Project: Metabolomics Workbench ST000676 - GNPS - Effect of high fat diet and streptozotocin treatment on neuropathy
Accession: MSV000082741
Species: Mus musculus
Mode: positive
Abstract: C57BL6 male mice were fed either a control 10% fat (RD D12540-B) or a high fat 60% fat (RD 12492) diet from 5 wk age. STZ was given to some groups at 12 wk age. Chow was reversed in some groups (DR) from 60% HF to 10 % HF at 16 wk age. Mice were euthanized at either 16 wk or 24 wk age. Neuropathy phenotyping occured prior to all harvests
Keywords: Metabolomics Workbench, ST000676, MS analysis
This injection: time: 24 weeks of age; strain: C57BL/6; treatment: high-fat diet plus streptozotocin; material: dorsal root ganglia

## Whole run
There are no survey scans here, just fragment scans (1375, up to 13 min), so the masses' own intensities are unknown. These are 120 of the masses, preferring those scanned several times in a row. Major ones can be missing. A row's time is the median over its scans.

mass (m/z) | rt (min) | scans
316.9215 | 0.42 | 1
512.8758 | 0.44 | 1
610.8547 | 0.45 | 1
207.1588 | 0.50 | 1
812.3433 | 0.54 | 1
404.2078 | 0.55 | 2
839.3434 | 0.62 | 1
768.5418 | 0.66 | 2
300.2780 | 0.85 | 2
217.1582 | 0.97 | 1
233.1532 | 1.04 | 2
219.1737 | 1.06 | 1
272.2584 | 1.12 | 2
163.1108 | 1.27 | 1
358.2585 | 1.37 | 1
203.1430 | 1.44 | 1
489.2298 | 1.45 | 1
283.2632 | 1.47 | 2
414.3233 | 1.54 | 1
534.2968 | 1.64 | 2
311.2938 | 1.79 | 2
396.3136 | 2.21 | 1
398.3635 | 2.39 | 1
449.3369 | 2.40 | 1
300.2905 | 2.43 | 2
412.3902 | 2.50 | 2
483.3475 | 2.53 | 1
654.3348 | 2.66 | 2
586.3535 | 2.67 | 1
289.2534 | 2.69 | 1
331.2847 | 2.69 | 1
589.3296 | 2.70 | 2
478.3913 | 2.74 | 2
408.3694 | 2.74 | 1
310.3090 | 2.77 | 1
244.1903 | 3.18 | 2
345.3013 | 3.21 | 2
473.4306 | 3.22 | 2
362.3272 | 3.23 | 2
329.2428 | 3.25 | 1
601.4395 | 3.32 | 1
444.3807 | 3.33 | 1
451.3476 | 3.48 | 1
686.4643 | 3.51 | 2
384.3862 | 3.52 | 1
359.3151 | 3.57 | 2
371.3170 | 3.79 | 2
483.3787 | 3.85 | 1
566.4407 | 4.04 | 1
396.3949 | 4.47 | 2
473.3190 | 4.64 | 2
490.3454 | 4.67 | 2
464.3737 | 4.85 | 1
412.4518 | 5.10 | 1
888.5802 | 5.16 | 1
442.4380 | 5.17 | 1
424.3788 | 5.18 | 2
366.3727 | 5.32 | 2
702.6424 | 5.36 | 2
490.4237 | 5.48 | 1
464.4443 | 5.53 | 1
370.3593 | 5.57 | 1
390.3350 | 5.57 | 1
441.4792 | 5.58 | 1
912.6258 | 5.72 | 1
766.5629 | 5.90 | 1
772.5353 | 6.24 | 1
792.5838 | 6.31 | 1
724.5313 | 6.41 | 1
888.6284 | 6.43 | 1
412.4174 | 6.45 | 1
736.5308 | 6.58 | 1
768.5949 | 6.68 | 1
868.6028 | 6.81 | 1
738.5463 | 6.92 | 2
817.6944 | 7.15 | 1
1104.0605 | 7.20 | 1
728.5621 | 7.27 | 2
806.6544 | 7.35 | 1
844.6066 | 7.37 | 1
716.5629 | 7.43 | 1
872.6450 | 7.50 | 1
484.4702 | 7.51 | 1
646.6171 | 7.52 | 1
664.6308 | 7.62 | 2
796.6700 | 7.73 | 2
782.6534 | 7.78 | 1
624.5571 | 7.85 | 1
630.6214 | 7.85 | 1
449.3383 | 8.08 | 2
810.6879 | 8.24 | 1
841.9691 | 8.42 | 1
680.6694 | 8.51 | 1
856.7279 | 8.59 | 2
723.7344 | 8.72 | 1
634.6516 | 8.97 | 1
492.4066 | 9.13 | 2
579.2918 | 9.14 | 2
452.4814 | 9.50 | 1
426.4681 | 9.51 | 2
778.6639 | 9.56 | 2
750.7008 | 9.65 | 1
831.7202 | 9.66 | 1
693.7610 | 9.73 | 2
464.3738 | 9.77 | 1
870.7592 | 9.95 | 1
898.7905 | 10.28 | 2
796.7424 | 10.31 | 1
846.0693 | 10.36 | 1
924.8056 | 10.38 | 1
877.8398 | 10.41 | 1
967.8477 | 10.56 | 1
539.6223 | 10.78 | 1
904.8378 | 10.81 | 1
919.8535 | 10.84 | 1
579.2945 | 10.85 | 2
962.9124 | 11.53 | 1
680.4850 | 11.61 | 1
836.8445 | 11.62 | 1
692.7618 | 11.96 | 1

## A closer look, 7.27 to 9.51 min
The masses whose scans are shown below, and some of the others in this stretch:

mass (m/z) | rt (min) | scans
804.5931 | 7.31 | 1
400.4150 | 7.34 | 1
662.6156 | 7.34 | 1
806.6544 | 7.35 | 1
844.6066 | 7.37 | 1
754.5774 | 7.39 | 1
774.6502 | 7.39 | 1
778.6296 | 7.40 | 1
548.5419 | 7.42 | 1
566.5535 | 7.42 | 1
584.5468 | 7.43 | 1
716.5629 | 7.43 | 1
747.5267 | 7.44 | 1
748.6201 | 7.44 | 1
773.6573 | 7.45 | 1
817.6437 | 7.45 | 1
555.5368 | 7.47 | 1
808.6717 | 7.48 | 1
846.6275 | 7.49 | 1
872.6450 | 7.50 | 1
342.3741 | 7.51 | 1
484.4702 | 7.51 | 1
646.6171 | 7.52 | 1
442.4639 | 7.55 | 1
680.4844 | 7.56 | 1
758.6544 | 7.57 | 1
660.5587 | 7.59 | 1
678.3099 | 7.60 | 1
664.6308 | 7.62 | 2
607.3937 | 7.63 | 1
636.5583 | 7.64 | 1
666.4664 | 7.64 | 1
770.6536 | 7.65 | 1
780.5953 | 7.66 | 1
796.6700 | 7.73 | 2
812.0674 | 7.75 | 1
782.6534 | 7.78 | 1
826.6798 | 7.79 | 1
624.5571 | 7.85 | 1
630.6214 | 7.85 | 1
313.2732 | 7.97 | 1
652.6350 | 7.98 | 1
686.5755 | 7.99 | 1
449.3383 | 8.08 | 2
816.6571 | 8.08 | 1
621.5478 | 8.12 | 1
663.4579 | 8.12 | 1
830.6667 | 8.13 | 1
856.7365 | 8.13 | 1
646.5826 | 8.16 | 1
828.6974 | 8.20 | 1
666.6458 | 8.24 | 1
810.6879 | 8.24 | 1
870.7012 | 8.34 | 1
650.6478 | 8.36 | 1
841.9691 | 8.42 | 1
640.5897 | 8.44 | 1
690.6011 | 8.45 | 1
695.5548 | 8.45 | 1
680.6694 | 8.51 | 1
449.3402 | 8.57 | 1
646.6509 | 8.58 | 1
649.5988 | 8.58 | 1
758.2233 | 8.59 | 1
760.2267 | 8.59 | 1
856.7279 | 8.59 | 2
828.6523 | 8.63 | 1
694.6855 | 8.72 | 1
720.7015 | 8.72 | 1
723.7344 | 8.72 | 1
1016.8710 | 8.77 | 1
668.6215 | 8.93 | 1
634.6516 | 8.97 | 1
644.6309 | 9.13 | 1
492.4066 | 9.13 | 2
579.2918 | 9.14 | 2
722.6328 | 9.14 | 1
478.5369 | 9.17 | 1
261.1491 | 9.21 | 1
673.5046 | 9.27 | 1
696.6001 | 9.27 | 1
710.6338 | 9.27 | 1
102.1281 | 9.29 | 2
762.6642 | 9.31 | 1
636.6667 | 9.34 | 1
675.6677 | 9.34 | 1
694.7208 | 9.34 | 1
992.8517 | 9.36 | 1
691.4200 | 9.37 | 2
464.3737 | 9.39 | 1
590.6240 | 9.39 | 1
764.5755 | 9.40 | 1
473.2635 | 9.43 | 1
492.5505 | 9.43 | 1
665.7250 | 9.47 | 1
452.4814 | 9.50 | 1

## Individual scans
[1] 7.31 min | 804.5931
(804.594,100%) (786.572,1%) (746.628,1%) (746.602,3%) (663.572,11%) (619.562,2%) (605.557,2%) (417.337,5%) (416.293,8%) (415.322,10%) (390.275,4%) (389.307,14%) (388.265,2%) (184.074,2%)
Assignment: The ion is C47H83NO7P+. (p = 0.97).
Assigned peaks: 804.594 C47H83NO7P+ precursor | 663.572 C45H75O3+ loss of C2H8NO4P | 605.557 C42H71NO+• | 417.337 C27H45O3+ | 415.322 C27H43O3+ | 390.275 C20H41NO4P+ | 389.307 C25H41O3+ | 388.265 C27H34NO+ | 184.074 C5H15NO4P+

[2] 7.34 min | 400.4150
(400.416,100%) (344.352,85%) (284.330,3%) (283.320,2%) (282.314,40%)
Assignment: Likely formula C25H54NO2 ([M]+, ion C25H54NO2+). A better scan would help confirm this. (p = 0.77).
Assigned peaks: 400.416 C25H54NO2+ precursor | 344.352 C21H46NO2+ loss of C4H8 | 284.330 C19H42N+ loss of C6H12O2 | 282.314 C19H40N+ loss of C6H14O2

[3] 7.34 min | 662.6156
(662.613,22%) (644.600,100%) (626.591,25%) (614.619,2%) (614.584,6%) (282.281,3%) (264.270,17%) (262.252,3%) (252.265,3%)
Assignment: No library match. Formula candidates: C42H80NO4+ 0.36. Precursor loses H2O to 644.600, 2 H2O to 626.591.

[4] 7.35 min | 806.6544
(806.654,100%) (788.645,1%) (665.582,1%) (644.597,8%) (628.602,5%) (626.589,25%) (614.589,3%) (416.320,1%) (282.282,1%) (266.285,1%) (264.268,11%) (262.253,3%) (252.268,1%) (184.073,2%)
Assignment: Likely formula C48H89NO9 ([M+H-H2O]+, ion C48H88NO8+). (p = 0.91). Class: Sphingolipids.
Assigned peaks: 806.654 C48H88NO8+ precursor | 665.582 C45H77O3+ | 644.597 C42H78NO3+ loss of C6H10O5 | 628.602 C42H78NO2+ loss of C6H10O6 | 626.589 C42H76NO2+ loss of C6H12O6 | 614.589 C41H76NO2+ loss of C7H12O6 | 264.268 C18H34N+ | 262.253 C18H32N+ | 252.268 C17H34N+

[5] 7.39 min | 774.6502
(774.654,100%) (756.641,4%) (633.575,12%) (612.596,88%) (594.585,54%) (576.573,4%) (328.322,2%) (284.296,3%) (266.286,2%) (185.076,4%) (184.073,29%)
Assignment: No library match. No confident formula. Precursor loses C6H10O5 to 612.596, C6H12O6 to 594.585.

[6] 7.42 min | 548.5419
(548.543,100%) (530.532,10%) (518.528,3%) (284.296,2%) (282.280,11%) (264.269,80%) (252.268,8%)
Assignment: The ion is C36H70NO2+. (p = 1.00). Class: Sphingolipids.
Assigned peaks: 548.543 C36H70NO2+ precursor | 530.532 C36H68NO+ loss of H2O | 282.280 C18H36NO+ | 264.269 C18H34N+ | 252.268 C17H34N+

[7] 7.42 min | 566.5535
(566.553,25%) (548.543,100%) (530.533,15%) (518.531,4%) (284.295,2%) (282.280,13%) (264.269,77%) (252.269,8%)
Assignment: Cer 18:1;O2/18:0, C36H71NO3, [M+H]+; ceramide by its class-specific fragments.
Assigned peaks: 566.553 C36H72NO3+ precursor | 548.543 C36H70NO2+ loss of H2O | 530.533 C36H68NO+ loss of 2 H2O | 518.531 C35H68NO+ loss of CH4O2 | 282.280 C18H36NO+ | 264.269 C18H34N+ | 252.269 C17H34N+

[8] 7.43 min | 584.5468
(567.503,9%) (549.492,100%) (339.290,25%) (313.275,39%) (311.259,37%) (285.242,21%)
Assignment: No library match. Formula candidates: C39H70NO2+ 0.17.

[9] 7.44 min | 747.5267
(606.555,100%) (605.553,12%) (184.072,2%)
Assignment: Ion formula probably C42H77NaO7P+. This ion alone may not settle the call.

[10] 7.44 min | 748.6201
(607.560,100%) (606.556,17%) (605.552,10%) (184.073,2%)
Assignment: Likely formula C42H86NO7P ([M+H]+, ion C42H87NO7P+). (p = 0.91). Class: Glycerophospholipids.
Assigned peaks: 606.556 C35H77NO4P+ loss of C7H10O3 | 605.552 C39H73O4+

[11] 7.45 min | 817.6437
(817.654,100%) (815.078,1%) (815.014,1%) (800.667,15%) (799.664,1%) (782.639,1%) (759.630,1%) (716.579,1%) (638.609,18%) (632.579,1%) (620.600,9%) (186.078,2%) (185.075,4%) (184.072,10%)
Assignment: Ion formula probably C45H90N2O8P+. This ion alone may not settle the call. (p = 0.53).
Assigned peaks: 759.630 C44H88O7P+ loss of CH2N2O | 638.609 C40H80NO4+ loss of C5H10NO4P | 620.600 C40H78NO3+ loss of C5H12NO5P

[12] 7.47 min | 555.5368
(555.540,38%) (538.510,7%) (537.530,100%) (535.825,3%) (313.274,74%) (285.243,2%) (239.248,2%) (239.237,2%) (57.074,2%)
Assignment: Ion formula probably C35H71O4+. This ion alone may not settle the call.

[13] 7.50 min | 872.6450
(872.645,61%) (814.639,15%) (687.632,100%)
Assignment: The ion is C48H91NO10P+. (p = 1.00). Class: Glycerophospholipids.
Assigned peaks: 872.645 C48H91NO10P+ precursor | 687.632 C45H83O4+ loss of C3H8NO6P

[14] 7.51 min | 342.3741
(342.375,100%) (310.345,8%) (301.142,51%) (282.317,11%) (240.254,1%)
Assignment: Ion formula probably C22H48NO+.

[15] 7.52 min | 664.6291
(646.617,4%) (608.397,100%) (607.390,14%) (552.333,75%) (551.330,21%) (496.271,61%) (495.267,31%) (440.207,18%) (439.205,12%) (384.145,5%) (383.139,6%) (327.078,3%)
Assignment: Ion formula probably C42H82NO4+. Some main peaks are unassigned, so the spectrum may be mixed.

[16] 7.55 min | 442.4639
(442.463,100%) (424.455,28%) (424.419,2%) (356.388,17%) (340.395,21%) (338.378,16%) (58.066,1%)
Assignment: The ion is C28H60NO2+. (p = 0.96).
Assigned peaks: 442.463 C28H60NO2+ precursor | 356.388 C23H50NO+ loss of C5H10O | 340.395 C23H50N+ loss of C5H10O2 | 338.378 C23H48N+ loss of C5H12O2

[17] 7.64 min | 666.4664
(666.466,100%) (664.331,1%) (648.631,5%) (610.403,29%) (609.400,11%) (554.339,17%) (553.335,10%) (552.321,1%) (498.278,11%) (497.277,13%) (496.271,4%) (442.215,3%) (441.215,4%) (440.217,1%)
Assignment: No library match. Formula candidates: C34H70NO7P2+ 0.28. Precursor loses C4H8 to 610.403.

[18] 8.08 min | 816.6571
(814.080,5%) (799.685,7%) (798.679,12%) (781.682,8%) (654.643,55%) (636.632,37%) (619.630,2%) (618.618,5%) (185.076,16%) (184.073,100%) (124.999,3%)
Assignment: Likely formula C46H90NO8P ([M+H]+, ion C46H91NO8P+). (p = 0.97). Class: Glycerophospholipids.
Assigned peaks: 636.632 C41H82NO3+ loss of C5H9O5P | 618.618 C41H80NO2+ loss of C5H11O6P | 184.073 C5H15NO4P+

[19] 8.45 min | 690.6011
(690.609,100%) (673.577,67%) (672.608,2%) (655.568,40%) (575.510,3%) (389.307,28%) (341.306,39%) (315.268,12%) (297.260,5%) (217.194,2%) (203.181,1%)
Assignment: Level 3: C43H76O5 | [M+NH4]+ | DG 18:0_22:4 or isomer. Belongs to diacylglycerol.
Assigned peaks: 690.609 C43H80NO5+ precursor | 673.577 C43H77O5+ loss of NH3 | 655.568 C43H75O4+ loss of H2O + NH3 | 389.307 C25H41O3+ | 341.306 C21H41O3+ | 315.268 C22H35O+ | 297.260 C22H33+ | 217.194 C16H25+

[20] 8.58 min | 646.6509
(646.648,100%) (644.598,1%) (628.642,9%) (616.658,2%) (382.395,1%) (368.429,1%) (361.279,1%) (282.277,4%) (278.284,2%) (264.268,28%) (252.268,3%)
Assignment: The ion is C43H84NO2+. (p = 1.00). Class: Sphingolipids.
Assigned peaks: 646.648 C43H84NO2+ precursor | 628.642 C43H82NO+ loss of H2O | 282.277 C18H36NO+ | 278.284 C19H36N+ | 264.268 C18H34N+ | 252.268 C17H34N+

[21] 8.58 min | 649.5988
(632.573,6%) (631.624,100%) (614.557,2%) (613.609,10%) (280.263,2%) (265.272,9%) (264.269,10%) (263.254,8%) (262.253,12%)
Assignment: Ion formula probably C41H78NO4+. What was isolated is the M+1 isotope of that ion.

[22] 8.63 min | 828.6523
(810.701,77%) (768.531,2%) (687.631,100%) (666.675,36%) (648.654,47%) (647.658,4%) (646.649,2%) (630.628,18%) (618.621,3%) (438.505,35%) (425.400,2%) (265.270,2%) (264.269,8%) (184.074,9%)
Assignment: The ion is C47H91NO8P+. (p = 0.99). Class: Glycerophospholipids.
Assigned peaks: 687.631 C45H83O4+ loss of C2H8NO4P | 666.675 C43H88NO3+ loss of C4H3O5P | 438.505 C30H64N+ | 264.269 C18H34N+ | 184.074 C5H15NO4P+

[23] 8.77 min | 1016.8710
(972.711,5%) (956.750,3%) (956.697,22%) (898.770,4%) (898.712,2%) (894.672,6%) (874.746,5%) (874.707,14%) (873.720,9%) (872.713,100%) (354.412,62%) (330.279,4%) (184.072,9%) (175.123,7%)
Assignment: Ion formula probably C66H114NO6+. (p = 0.76).
Assigned peaks: 874.707 C57H94O6+• | 872.713 C57H94NO5+ loss of C9H20O

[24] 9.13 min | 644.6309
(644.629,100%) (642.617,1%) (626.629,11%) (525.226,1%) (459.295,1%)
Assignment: The ion is C41H83NNaO2+. This ion alone may not settle the call.

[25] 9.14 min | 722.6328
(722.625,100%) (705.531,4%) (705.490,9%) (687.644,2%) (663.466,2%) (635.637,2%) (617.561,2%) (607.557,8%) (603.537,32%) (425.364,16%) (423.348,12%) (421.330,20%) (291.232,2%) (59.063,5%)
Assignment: The ion is C44H84NO6+. (p = 0.92). Class: Glycerolipids.
Assigned peaks: 722.625 C44H84NO6+ precursor | 635.637 C42H83O3+ loss of C2HNO3 | 603.537 C39H71O4+ loss of C5H13NO2 | 425.364 C26H49O4+ | 423.348 C26H47O4+ | 421.330 C26H45O4+ | 291.232 C19H31O2+

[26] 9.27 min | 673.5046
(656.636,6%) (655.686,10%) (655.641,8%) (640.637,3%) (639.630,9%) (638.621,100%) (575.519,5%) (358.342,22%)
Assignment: Likely inorganic or metal-containing ion. A better scan would help confirm this. (p = 0.65)

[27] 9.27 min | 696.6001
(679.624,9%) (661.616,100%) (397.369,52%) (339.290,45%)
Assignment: Ion formula probably C45H78NO4+. A better scan would help confirm this.

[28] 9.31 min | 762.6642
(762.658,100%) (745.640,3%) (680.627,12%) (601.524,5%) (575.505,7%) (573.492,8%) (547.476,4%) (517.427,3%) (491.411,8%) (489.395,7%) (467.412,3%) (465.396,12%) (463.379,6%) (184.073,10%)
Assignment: Level 4: C47H88NO6+.
Assigned peaks: 762.658 C47H88NO6+ precursor | 745.640 C47H85O6+ loss of NH3 | 575.505 C37H67O4+ loss of C10H21NO2 | 573.492 C37H65O4+ loss of C10H23NO2 | 547.476 C35H63O4+ | 517.427 C33H57O4+ | 491.411 C31H55O4+ | 489.395 C31H53O4+ | 467.412 C29H55O4+ | 465.396 C29H53O4+ | 463.379 C29H51O4+

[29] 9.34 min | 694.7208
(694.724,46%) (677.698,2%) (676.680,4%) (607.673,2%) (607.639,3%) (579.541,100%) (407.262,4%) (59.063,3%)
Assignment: Likely inorganic or metal-containing ion. (p = 0.80)

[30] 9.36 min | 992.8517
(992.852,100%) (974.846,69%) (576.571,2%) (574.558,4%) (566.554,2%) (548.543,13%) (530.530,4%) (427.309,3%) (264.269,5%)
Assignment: The ion is C60H114NO9+.

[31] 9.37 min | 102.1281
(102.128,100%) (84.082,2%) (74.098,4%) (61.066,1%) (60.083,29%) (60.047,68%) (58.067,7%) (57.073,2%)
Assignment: Ion formula probably C6H16N+.

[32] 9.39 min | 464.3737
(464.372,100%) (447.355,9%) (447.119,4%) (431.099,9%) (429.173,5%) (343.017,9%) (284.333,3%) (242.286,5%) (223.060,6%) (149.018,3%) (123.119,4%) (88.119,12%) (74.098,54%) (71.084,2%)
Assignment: Ion formula probably C28H50NO4+. A better scan would help confirm this. (p = 0.73).
Assigned peaks: 464.372 C28H50NO4+ precursor | 284.333 C19H42N+ loss of C9H8O4 | 74.098 C4H12N+

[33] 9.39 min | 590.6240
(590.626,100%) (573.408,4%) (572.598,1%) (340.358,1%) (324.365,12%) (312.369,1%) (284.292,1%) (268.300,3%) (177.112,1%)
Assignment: Ion formula probably C40H80NO+. (p = 0.85).
Assigned peaks: 590.626 C40H80NO+ precursor | 340.358 C22H46NO+ | 324.365 C22H46N+ | 268.300 C18H38N+
Ranked candidates for C40H79NO [M+H]+: N-[(E)-docos-13-enyl]octadecanamide, CCCCCCCCC=CCCCCCCCCCCCCNC(=O)CCCCCCCCCCCCCCCCC (0.42) | N-[(Z)-octadec-9-enyl]docosanamide, CCCCCCCCC=CCCCCCCCCNC(=O)CCCCCCCCCCCCCCCCCCCCC (0.21) | none of these (0.37)

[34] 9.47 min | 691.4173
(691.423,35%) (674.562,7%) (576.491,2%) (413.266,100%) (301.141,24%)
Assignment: Likely formula C40H60O8 ([M+Na]+, ion C40H60NaO8+). (p = 0.74).
Assigned peaks: 691.423 C40H60NaO8+ precursor | 301.141 C16H22NaO4+

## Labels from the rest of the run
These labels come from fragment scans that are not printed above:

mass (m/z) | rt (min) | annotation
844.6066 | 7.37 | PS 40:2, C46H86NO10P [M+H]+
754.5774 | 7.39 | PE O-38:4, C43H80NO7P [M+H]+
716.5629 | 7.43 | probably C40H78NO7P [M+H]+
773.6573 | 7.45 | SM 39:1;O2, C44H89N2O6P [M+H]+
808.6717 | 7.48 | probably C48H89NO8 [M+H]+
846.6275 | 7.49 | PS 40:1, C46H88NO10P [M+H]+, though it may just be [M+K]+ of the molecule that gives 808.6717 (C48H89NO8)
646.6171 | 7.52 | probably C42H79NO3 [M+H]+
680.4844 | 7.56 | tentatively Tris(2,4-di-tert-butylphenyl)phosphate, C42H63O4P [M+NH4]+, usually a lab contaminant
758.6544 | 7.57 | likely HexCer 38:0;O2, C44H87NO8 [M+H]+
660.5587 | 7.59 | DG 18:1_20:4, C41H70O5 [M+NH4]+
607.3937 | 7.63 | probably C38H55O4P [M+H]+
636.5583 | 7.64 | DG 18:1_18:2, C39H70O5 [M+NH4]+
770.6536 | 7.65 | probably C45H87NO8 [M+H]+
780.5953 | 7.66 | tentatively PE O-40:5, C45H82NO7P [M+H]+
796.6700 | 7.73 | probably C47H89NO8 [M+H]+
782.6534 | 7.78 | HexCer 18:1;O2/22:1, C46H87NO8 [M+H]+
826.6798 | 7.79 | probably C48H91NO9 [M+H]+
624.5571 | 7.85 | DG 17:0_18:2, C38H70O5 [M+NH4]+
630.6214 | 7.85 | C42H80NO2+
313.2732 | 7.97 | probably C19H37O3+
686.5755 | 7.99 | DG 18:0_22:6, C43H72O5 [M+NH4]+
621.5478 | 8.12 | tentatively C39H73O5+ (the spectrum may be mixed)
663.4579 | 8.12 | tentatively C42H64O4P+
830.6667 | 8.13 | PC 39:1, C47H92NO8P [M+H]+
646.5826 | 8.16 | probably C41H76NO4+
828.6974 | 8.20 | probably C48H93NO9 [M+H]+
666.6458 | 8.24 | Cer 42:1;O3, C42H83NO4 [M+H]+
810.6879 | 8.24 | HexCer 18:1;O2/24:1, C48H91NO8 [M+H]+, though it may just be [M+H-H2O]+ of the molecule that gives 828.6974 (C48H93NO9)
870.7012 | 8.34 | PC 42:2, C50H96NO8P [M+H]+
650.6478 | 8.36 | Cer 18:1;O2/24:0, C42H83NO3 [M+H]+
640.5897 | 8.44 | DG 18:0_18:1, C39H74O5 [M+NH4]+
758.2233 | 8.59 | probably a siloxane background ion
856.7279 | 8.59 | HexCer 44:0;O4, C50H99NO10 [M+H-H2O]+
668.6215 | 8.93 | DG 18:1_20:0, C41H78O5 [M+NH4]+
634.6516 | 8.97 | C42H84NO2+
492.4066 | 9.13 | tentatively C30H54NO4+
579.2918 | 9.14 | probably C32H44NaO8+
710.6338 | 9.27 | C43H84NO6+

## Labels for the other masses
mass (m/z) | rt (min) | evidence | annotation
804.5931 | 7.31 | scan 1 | C47H83NO7P+
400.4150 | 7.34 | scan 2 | probably C25H54NO2 [M]+
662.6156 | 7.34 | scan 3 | unknown
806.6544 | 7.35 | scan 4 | probably C48H89NO9 [M+H-H2O]+
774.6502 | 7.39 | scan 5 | unknown
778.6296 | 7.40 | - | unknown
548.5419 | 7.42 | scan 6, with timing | probably [M+H-H2O]+ of the molecule that gives 566.5535 (Cer 18:1;O2/18:0)
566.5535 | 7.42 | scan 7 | Cer 18:1;O2/18:0, C36H71NO3 [M+H]+
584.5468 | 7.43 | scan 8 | unknown
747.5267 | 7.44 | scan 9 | tentatively C42H77NaO7P+
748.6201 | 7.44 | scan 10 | probably C42H86NO7P [M+H]+
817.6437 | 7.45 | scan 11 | tentatively C45H90N2O8P+
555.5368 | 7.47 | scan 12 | tentatively C35H71O4+
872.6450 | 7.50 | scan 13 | C48H91NO10P+
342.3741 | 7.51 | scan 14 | tentatively C22H48NO+
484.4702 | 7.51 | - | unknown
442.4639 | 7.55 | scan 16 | C28H60NO2+
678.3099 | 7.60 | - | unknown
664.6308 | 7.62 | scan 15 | tentatively C42H82NO4+ (the spectrum may be mixed)
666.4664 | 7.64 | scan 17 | unknown
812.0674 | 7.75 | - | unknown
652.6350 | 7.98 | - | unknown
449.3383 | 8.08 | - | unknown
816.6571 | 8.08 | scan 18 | probably C46H90NO8P [M+H]+
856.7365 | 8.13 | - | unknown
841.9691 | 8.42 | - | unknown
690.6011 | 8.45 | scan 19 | tentatively DG 18:0_22:4 or an isomer, C43H76O5 [M+NH4]+
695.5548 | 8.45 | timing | probably [M+Na]+ of the molecule that gives 690.6011 (tentatively DG 18:0_22:4 or an isomer)
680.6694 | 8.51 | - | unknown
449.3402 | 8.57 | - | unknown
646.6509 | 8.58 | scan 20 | C43H84NO2+
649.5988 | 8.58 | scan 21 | perhaps an isotope peak of C41H78NO4+
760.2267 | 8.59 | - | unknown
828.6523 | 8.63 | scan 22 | C47H91NO8P+
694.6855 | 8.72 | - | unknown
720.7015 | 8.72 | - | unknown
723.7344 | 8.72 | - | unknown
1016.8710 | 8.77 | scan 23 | tentatively C66H114NO6+
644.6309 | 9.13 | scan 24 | probably C41H83NNaO2+
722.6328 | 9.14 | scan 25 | C44H84NO6+
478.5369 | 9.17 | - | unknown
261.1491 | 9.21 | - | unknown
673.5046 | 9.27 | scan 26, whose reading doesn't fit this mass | unknown
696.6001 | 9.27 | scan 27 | tentatively C45H78NO4+
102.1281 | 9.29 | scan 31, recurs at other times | tentatively C6H16N+ (perhaps background, or a peak's tail)
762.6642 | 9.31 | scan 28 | C47H88NO6+
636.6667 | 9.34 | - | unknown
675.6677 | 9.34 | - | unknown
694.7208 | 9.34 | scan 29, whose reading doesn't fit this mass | unknown
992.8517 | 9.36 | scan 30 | probably C60H114NO9+
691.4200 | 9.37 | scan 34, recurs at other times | probably C40H60O8 [M+Na]+ (perhaps background, or a peak's tail)
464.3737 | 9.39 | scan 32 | tentatively C28H50NO4+
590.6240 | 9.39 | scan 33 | tentatively C40H80NO+
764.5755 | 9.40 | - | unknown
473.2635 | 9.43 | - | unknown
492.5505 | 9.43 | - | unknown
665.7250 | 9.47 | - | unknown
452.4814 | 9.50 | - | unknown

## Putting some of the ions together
- At 7.42 min, 2 masses probably come from one molecule, Cer 18:1;O2/18:0 (C36H71NO3): 566.5535 [M+H]+ and 548.5419 [M+H-H2O]+.
- At 8.45 min, 2 masses probably come from one molecule, tentatively DG 18:0_22:4 or an isomer (C43H76O5): 690.6011 [M+NH4]+ and 695.5548 [M+Na]+.